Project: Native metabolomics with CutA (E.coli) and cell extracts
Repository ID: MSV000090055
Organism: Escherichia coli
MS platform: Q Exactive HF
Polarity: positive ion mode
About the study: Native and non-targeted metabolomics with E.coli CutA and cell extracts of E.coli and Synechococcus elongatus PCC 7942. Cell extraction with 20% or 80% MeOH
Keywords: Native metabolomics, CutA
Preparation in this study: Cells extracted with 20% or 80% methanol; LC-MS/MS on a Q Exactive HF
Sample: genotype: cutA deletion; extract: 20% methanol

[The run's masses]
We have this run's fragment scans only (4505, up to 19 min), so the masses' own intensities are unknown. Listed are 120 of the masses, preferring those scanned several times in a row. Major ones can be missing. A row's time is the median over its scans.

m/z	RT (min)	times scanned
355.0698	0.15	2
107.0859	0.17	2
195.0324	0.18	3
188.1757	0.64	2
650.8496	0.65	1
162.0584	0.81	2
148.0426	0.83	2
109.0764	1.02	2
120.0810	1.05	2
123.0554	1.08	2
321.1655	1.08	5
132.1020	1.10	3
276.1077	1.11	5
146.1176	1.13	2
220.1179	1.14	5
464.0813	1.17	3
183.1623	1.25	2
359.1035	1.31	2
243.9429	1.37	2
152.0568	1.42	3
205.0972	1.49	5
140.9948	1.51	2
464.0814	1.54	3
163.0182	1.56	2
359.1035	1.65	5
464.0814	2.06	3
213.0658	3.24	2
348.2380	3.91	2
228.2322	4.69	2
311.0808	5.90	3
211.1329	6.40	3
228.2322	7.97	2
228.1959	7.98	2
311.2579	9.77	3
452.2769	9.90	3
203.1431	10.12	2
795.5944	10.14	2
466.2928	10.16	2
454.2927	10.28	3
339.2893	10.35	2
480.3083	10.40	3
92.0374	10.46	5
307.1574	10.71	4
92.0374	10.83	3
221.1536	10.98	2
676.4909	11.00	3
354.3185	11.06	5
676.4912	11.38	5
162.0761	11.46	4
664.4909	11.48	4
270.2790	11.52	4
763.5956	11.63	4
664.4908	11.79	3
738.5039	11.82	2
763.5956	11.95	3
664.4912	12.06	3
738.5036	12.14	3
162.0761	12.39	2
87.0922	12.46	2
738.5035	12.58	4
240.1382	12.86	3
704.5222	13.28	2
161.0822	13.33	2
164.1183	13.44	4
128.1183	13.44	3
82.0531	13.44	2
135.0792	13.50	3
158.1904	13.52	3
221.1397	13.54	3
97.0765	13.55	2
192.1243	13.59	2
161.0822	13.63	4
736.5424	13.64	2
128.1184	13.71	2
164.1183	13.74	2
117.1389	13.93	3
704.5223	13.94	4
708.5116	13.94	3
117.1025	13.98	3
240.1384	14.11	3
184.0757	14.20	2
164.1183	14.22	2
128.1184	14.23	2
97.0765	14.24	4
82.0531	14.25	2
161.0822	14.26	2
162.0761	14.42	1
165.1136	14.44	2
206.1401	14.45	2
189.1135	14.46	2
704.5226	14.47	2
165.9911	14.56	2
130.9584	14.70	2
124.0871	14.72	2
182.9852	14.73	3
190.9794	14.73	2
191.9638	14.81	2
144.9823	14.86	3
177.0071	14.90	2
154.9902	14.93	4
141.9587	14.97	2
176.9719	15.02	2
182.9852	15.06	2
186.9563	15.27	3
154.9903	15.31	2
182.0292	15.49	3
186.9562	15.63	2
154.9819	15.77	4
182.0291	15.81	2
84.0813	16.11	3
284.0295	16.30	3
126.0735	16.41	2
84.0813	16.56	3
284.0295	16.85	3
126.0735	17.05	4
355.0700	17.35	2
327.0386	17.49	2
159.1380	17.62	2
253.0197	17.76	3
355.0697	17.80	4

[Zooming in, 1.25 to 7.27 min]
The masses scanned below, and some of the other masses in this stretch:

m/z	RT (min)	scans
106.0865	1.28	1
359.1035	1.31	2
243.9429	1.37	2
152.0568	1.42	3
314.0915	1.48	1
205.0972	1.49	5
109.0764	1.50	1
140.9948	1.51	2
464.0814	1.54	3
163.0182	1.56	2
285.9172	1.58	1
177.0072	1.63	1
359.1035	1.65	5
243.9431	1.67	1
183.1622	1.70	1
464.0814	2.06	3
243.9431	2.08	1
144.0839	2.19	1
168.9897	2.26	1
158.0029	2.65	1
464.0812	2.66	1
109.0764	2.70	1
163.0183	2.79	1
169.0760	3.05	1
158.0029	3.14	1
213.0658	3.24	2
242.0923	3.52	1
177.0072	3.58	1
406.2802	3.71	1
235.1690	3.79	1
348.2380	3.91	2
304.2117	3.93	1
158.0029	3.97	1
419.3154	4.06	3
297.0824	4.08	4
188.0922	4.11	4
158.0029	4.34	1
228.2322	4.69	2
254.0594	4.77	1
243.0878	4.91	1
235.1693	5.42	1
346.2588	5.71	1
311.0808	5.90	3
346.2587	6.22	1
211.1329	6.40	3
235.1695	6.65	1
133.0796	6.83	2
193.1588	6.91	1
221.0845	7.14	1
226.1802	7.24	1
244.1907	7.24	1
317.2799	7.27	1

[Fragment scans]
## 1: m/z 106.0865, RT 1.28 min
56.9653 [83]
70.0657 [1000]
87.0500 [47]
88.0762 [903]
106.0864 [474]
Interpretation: C4H12NO2+; most likely C4H11NO2 as [M+H]+. No structure assigned. Estimated probability 0.91.
Structure candidates for C4H11NO2 [M+H]+, most likely first: Diethanolamine, OCCNCCO (0.38); 1-amino-2-methylpropane-1,2-diol, CC(C)(O)C(N)O (0.07); not listed (0.55)
Peak assignments: m/z 70.0657 C4H8N+; m/z 88.0762 C4H10NO+; m/z 106.0864 C4H12NO2+ (precursor)

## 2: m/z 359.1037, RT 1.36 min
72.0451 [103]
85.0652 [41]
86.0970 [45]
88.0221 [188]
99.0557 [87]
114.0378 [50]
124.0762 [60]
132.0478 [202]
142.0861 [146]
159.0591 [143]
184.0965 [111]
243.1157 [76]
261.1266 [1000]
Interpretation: Likely Phosphopantetheine, CC(C)(COP(=O)(O)O)C(O)C(=O)NCCC(=O)NCCS (C11H23N2O7PS, [M+H]+). Estimated probability 0.80. Class: Organic phosphoric acids and derivatives.
Structure candidates for C11H23N2O7PS [M+H]+, most likely first: Phosphopantetheine, CC(C)(COP(=O)(O)O)C(O)C(=O)NCCC(=O)NCCS (0.80); not listed (0.20)
Peak assignments: m/z 72.0451 C3H6NO+; m/z 85.0652 C5H9O+; m/z 86.0970 C5H12N+; m/z 88.0221 C3H6NS+; m/z 99.0557 C4H7N2O+; m/z 114.0378 C5H8NS+; m/z 124.0762 C7H10NO+; m/z 132.0478 C5H10NOS+ from *CCC(=O)NCCS; m/z 142.0861 C7H12NO2+; m/z 159.0591 C6H11N2OS+; m/z 184.0965 C9H14NO3+; m/z 261.1266 C11H21N2O3S+ from *CC(C)(C)C(O)C(=O)NCCC(=O)NCCS

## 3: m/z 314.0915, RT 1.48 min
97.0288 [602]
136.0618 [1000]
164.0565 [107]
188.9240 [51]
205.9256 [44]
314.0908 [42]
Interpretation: Likely 5'-Deoxy-5'-(methylsulfinyl)adenosine, C[S+]([O-])CC1OC(n2cnc3c(N)ncnc32)C(O)C1O (C11H15N5O4S, [M+H]+). Estimated probability 0.72. Class: 5'-deoxyribonucleosides.
Structure candidates for C11H15N5O4S [M+H]+, most likely first: 5'-Deoxy-5'-(methylsulfinyl)adenosine, C[S+]([O-])CC1OC(n2cnc3c(N)ncnc32)C(O)C1O (0.72); not listed (0.28)
Peak assignments: m/z 97.0288 C5H5O2+; m/z 136.0618 C5H6N5+ protonated adenine; m/z 164.0565 C6H6N5O+; m/z 314.0908 C11H16N5O4S+ (precursor)

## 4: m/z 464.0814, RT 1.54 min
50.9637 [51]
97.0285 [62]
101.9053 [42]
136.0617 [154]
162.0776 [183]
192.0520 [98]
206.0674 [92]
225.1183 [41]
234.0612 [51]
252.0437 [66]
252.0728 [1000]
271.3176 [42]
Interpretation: 2-[[9-[(2S,3S,4R,5R)-3,4-dihydroxy-5-(phosphonooxymethyl)oxolan-2-yl]purin-6-yl]amino]butanedioic acid, C14H18N5O11P, [M+H]+, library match (level 2). SMILES O=C(O)CC(Nc1ncnc2c1ncn2C1OC(COP(=O)(O)O)C(O)C1O)C(=O)O.
Peak assignments: m/z 97.0285 C5H5O2+; m/z 162.0776 C7H8N5+; m/z 192.0520 C7H6N5O2+; m/z 206.0674 C8H8N5O2+

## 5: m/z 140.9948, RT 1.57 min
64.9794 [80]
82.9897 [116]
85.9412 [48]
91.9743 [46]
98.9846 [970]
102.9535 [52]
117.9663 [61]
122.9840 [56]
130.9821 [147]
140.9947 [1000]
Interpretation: C2H6O5P+; most likely C2H5O5P as [M+H]+. No structure assigned. Estimated probability 0.83.
Structure candidates for C2H5O5P [M+H]+, most likely first: (2-hydroxyacetyl)phosphonic acid, O=C(CO)P(=O)(O)O (0.46); Phosphonoacetate, O=C(O)CP(=O)(O)O (0.25); 2-dihydroxyphosphanyloxyacetic acid, O=C(O)COP(O)O (0.03); not listed (0.26)
Peak assignments: m/z 82.9897 H4O3P+; m/z 98.9846 H4O4P+; m/z 122.9840 C2H4O4P+; m/z 140.9947 C2H6O5P+ (precursor)

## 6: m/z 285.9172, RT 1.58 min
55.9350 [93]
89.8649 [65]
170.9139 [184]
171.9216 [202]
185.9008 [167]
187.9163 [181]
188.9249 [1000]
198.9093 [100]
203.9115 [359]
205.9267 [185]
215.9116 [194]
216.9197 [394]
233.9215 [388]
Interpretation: Likely inorganic or metal-containing ion. Estimated probability 0.80.

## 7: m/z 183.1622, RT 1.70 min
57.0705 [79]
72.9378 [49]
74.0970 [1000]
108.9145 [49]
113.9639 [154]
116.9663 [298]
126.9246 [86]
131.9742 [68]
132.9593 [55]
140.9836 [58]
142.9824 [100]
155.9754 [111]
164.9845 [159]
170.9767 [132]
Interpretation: Small ions: 74.0970 C4H12N+.

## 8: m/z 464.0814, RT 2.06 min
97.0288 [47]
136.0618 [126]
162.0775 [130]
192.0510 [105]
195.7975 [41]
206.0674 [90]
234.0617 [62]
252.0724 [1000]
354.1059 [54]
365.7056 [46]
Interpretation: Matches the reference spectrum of 2-[[9-[(2S,3S,4R,5R)-3,4-dihydroxy-5-(phosphonooxymethyl)oxolan-2-yl]purin-6-yl]amino]butanedioic acid. Formula C14H18N5O11P, ion [M+H]+, structure C(C(=O)O)C(Nc1ncnc2c1ncn2C1OC(COP(=O)(O)O)C(O)C1O)C(=O)O.
Peak assignments: m/z 97.0288 C5H5O2+; m/z 136.0618 C5H6N5+ protonated adenine; m/z 162.0775 C7H8N5+; m/z 192.0510 C6H10NO6+; m/z 206.0674 C8H8N5O2+; m/z 234.0617 C8H12NO7+

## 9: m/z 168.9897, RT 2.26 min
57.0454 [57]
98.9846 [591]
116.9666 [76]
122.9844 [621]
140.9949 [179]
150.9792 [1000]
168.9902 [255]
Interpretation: C3H6O6P+; most likely C3H5O6P as [M+H]+. No structure assigned. Estimated probability 0.98.
Peak assignments: m/z 98.9846 H4O4P+; m/z 122.9844 C2H4O4P+; m/z 140.9949 C2H6O5P+; m/z 150.9792 C3H4O5P+; m/z 168.9902 C3H6O6P+ (precursor)

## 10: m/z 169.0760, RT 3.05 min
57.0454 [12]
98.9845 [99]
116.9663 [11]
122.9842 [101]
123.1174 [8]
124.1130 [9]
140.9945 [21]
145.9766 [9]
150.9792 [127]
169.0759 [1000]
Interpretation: Best ion formula, uncertain: C11H9N2+.

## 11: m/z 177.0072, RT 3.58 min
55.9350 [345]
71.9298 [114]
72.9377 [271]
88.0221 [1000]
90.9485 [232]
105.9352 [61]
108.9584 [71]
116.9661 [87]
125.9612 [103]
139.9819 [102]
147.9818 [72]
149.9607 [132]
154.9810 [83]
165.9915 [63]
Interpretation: Likely inorganic or metal-containing ion. Estimated probability 0.80.

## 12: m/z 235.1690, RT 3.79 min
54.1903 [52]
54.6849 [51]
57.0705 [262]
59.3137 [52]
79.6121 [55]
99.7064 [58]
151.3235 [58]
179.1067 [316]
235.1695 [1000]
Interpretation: [M+H]+ of C15H22O2; a weak lead is 3,5-Ditert-butyl-4-hydroxybenzaldehyde, CC(C)(C)c1cc(C=O)cc(C(C)(C)C)c1O or something close to it. Estimated probability 0.59.
Structure candidates for C15H22O2 [M+H]+, most likely first: 3,5-Ditert-butyl-4-hydroxybenzaldehyde, CC(C)(C)c1cc(C=O)cc(C(C)(C)C)c1O (0.44); 3,5-Di-tert-butylsalicylaldehyde, CC(C)(C)c1cc(C=O)c(O)c(C(C)(C)C)c1 (0.06); not listed (0.50)
Peak assignments: m/z 57.0705 C4H9+; m/z 179.1067 C11H15O2+; m/z 235.1695 C15H23O2+ (precursor)

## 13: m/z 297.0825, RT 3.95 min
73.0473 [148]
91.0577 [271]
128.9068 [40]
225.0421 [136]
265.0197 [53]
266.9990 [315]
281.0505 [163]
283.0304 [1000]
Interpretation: Reads as iron adduct ion (FeC10H25O4S+). Estimated probability 0.68.

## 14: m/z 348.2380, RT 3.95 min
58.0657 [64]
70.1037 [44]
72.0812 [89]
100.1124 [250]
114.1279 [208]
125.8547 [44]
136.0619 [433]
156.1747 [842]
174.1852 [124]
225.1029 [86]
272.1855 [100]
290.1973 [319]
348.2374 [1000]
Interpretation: Small ions: 174.1852 C10H24NO+, 156.1747 C10H22N+, 136.0619 C5H6N5+, 114.1279 C7H16N+, 100.1124 C6H14N+, 72.0812 C4H10N+, 58.0657 C3H8N+.

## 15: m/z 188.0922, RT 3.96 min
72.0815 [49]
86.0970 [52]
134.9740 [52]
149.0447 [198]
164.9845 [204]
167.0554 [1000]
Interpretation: Likely siloxane background ion. Estimated probability 0.95.

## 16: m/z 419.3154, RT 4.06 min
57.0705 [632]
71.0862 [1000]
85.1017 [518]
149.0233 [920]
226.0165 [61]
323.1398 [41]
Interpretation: Formula only (level 4): C26H42O4, [M+H]+.
Peak assignments: m/z 57.0705 C4H9+; m/z 71.0862 C5H11+; m/z 85.1017 C6H13+; m/z 149.0233 C8H5O3+

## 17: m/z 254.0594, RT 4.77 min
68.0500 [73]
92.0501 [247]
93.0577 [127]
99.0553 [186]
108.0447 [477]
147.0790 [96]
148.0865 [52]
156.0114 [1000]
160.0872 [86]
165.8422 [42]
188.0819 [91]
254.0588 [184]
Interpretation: C10H12N3O3S+; most likely C10H11N3O3S as [M+H]+. No structure assigned. Estimated probability 1.00. Class: Benzene and substituted derivatives.
Peak assignments: m/z 68.0500 C4H6N+; m/z 92.0501 C6H6N+; m/z 93.0577 C6H7N+•; m/z 99.0553 C4H7N2O+; m/z 108.0447 C6H6NO+; m/z 148.0865 C8H10N3+; m/z 156.0114 C6H6NO2S+; m/z 160.0872 C9H10N3+; m/z 188.0819 C10H10N3O+; m/z 254.0588 C10H12N3O3S+ (precursor)

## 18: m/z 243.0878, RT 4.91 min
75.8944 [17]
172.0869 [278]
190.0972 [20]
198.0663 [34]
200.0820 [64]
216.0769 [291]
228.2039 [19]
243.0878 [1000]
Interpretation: [M+H]+, C12H10N4O2, c1(O)nc(O)nc2nc3cc(C)c(C)cc3nc12, lumichrome [level 2].
Peak assignments: m/z 172.0869 C10H10N3+; m/z 198.0663 C11H8N3O+; m/z 200.0820 C11H10N3O+; m/z 216.0769 C11H10N3O2+; m/z 243.0878 C12H11N4O2+ (precursor)

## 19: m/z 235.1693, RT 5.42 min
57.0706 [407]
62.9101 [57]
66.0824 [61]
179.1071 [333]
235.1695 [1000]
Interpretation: C15H23O2+; most likely C15H22O2 as [M+H]+. No structure assigned. Estimated probability 0.87.
Structure candidates for C15H22O2 [M+H]+, most likely first: 3,5-Ditert-butyl-4-hydroxybenzaldehyde, CC(C)(C)c1cc(C=O)cc(C(C)(C)C)c1O (0.44); 3,5-Di-tert-butylsalicylaldehyde, CC(C)(C)c1cc(C=O)c(O)c(C(C)(C)C)c1 (0.09); 2-methylpropyl 4-tert-butylbenzoate, CC(C)COC(=O)c1ccc(C(C)(C)C)cc1 (0.04); not listed (0.43)
Peak assignments: m/z 57.0706 C4H9+; m/z 179.1071 C11H15O2+; m/z 235.1695 C15H23O2+ (precursor)

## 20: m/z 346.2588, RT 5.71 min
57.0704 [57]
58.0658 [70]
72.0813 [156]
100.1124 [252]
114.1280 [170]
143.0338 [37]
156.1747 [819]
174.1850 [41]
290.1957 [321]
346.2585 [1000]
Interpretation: C18H36NO5+; most likely C18H35NO5 as [M+H]+. No structure assigned. Estimated probability 0.87.
Peak assignments: m/z 57.0704 C4H9+; m/z 58.0658 C3H8N+; m/z 72.0813 C4H10N+; m/z 100.1124 C6H14N+; m/z 114.1280 C7H16N+; m/z 143.0338 C6H7O4+; m/z 156.1747 C10H22N+; m/z 174.1850 C10H24NO+; m/z 346.2585 C18H36NO5+ (precursor)

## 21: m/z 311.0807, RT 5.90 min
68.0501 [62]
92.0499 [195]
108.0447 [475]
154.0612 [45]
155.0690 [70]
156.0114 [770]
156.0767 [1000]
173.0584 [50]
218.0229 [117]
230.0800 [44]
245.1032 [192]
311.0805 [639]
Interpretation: [M+H]+, C12H14N4O4S, COc1nc(NS(=O)(=O)c2ccc(N)cc2)cc(OC)n1, Sulfadimethoxine [level 2] Ambiguous: Sulfadoxine (COc1ncnc(NS(=O)(=O)c2ccc(N)cc2)c1OC) fits too.
Peak assignments: m/z 68.0501 C4H6N+; m/z 92.0499 C6H6N+; m/z 108.0447 C6H6NO+; m/z 154.0612 C6H8N3O2+; m/z 156.0114 C6H6NO2S+; m/z 156.0767 C6H10N3O2+; m/z 218.0229 C6H8N3O4S+; m/z 245.1032 C12H13N4O2+; m/z 311.0805 C12H15N4O4S+ (precursor)

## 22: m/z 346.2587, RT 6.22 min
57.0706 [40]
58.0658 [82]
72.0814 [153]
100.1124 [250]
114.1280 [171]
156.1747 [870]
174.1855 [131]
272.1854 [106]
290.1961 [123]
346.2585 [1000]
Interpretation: Composition C18H36NO5+; not identified further. Estimated probability 0.95.
Peak assignments: m/z 57.0706 C4H9+; m/z 58.0658 C3H8N+; m/z 72.0814 C4H10N+; m/z 100.1124 C6H14N+; m/z 114.1280 C7H16N+; m/z 156.1747 C10H22N+; m/z 174.1855 C10H24NO+; m/z 272.1854 C14H26NO4+; m/z 290.1961 C14H28NO5+; m/z 346.2585 C18H36NO5+ (precursor)

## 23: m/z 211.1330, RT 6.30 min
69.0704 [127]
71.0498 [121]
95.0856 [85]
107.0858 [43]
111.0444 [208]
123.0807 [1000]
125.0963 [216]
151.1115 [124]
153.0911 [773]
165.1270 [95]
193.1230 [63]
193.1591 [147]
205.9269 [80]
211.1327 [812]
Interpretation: Composition C12H19O3+; not identified further. Estimated probability 1.00.
Peak assignments: m/z 69.0704 C5H9+; m/z 71.0498 C4H7O+; m/z 95.0856 C7H11+; m/z 107.0858 C8H11+; m/z 111.0444 C6H7O2+; m/z 123.0807 C8H11O+; m/z 125.0963 C8H13O+; m/z 151.1115 C10H15O+; m/z 153.0911 C9H13O2+; m/z 165.1270 C11H17O+; m/z 193.1230 C12H17O2+; m/z 211.1327 C12H19O3+ (precursor)

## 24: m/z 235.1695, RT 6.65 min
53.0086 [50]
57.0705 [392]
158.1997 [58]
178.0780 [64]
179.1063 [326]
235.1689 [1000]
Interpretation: C15H23O2+; most likely C15H22O2 as [M+H]+. No structure assigned. Estimated probability 0.86.
Structure candidates for C15H22O2 [M+H]+, most likely first: 3,5-Ditert-butyl-4-hydroxybenzaldehyde, CC(C)(C)c1cc(C=O)cc(C(C)(C)C)c1O (0.38); 3,5-Di-tert-butylsalicylaldehyde, CC(C)(C)c1cc(C=O)c(O)c(C(C)(C)C)c1 (0.11); not listed (0.51)
Peak assignments: m/z 57.0705 C4H9+; m/z 179.1063 C11H15O2+; m/z 235.1689 C15H23O2+ (precursor)

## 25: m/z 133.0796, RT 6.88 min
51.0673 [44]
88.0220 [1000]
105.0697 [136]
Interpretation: C5H13N2S+; most likely C5H12N2S as [M+H]+. No structure assigned. Estimated probability 0.97.
Structure candidates for C5H12N2S [M+H]+, most likely first: Tetramethylthiourea, CN(C)C(=S)N(C)C (0.07); N,N'-Diethylthiourea, CCNC(=S)NCC (0.07); not listed (0.86)
Peak assignments: m/z 88.0220 C3H6NS+

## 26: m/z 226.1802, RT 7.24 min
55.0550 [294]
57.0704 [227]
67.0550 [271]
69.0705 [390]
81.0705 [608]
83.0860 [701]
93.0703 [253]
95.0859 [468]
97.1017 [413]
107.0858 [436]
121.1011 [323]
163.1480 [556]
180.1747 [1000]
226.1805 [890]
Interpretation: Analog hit: FA 13:1;O2 | [M+H-H2O]+ | delta -0.9840 | +HN -O. Ion formula C13H24NO2+. Likely change: O replaced by NH (such as acid to amide). The formula is firmer than the structure.
Peak assignments: m/z 55.0550 C4H7+; m/z 57.0704 C4H9+; m/z 67.0550 C5H7+; m/z 69.0705 C5H9+; m/z 81.0705 C6H9+; m/z 83.0860 C6H11+; m/z 93.0703 C7H9+; m/z 95.0859 C7H11+; m/z 97.1017 C7H13+; m/z 107.0858 C8H11+; m/z 121.1011 C9H13+; m/z 163.1480 C12H19+; m/z 180.1747 C12H22N+; m/z 226.1805 C13H24NO2+ (precursor)

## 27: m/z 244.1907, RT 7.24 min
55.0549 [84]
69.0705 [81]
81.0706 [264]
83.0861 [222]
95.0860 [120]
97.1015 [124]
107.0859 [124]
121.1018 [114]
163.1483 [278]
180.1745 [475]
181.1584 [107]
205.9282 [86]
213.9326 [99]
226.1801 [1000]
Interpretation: C13H26NO3+; most likely C13H25NO3 as [M+H]+. No structure assigned. Estimated probability 0.95.
Structure candidates for C13H25NO3 [M+H]+, most likely first: 13-amino-13-oxotridecanoic acid, NC(=O)CCCCCCCCCCCC(=O)O (in silico) (0.21); not listed (0.79)
Peak assignments: m/z 55.0549 C4H7+; m/z 69.0705 C5H9+; m/z 81.0706 C6H9+; m/z 83.0861 C6H11+; m/z 95.0860 C7H11+; m/z 97.1015 C7H13+; m/z 107.0859 C8H11+; m/z 121.1018 C9H13+; m/z 163.1483 C12H19+; m/z 180.1745 C12H22N+; m/z 181.1584 C12H21O+; m/z 226.1801 C13H24NO2+

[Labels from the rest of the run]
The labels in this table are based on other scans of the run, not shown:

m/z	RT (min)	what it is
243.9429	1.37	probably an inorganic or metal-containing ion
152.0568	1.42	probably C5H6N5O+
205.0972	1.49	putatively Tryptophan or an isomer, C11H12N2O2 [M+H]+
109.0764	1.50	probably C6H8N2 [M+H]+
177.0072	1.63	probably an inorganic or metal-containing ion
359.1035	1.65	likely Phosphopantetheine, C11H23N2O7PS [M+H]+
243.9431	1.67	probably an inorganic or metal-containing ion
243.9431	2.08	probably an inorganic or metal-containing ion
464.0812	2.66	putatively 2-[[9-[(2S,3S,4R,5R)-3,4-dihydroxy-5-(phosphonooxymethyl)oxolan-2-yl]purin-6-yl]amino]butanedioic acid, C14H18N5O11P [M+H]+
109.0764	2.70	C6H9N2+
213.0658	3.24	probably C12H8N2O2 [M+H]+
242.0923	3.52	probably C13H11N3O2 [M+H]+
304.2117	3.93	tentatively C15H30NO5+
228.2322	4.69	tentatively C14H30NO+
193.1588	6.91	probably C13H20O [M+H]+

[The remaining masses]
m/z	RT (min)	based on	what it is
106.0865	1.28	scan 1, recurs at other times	probably C4H11NO2 [M+H]+ (perhaps background, or a peak's tail)
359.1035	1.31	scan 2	likely Phosphopantetheine, C11H23N2O7PS [M+H]+
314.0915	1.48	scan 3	likely 5'-Deoxy-5'-(methylsulfinyl)adenosine, C11H15N5O4S [M+H]+
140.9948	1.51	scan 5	probably C2H5O5P [M+H]+
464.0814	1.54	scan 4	putatively 2-[[9-[(2S,3S,4R,5R)-3,4-dihydroxy-5-(phosphonooxymethyl)oxolan-2-yl]purin-6-yl]amino]butanedioic acid, C14H18N5O11P [M+H]+
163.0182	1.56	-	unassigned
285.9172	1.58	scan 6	probably an inorganic or metal-containing ion
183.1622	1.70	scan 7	unassigned
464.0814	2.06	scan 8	putatively 2-[[9-[(2S,3S,4R,5R)-3,4-dihydroxy-5-(phosphonooxymethyl)oxolan-2-yl]purin-6-yl]amino]butanedioic acid, C14H18N5O11P [M+H]+
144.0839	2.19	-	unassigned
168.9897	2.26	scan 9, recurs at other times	probably C3H5O6P [M+H]+ (perhaps background, or a peak's tail)
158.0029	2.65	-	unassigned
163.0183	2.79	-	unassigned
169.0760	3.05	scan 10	tentatively C11H9N2+
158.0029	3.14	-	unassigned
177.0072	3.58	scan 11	probably an inorganic or metal-containing ion
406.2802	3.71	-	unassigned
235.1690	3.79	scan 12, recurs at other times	tentatively 3,5-Ditert-butyl-4-hydroxybenzaldehyde or an isomer, C15H22O2 [M+H]+, usually a lab contaminant (perhaps background, or a peak's tail)
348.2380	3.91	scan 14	unassigned
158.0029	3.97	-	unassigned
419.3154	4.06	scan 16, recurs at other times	probably C26H42O4 [M+H]+ (perhaps background, or a peak's tail)
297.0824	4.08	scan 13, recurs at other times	probably an iron adduct ion (perhaps background, or a peak's tail)
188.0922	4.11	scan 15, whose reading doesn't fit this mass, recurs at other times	unassigned (perhaps background, or a peak's tail)
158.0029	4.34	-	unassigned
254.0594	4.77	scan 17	probably C10H11N3O3S [M+H]+
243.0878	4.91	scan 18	putatively lumichrome, C12H10N4O2 [M+H]+
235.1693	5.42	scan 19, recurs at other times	probably C15H22O2 [M+H]+ (perhaps background, or a peak's tail)
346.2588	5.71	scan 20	probably C18H35NO5 [M+H]+
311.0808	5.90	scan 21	putatively Sulfadimethoxine or an isomer, C12H14N4O4S [M+H]+, often an added standard
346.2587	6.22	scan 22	C18H36NO5+
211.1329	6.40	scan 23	C12H19O3+
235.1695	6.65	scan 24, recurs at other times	probably C15H22O2 [M+H]+ (perhaps background, or a peak's tail)
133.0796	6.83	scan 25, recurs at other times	probably C5H12N2S [M+H]+ (perhaps background, or a peak's tail)
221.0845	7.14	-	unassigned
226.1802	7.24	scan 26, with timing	probably [M+H-H2O]+ of the molecule that gives 244.1907 (C13H25NO3)
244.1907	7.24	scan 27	probably C13H25NO3 [M+H]+
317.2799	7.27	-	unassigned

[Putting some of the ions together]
- At 7.24 min, 2 masses probably come from one molecule, C13H25NO3: 244.1907 [M+H]+ and 226.1802 [M+H-H2O]+.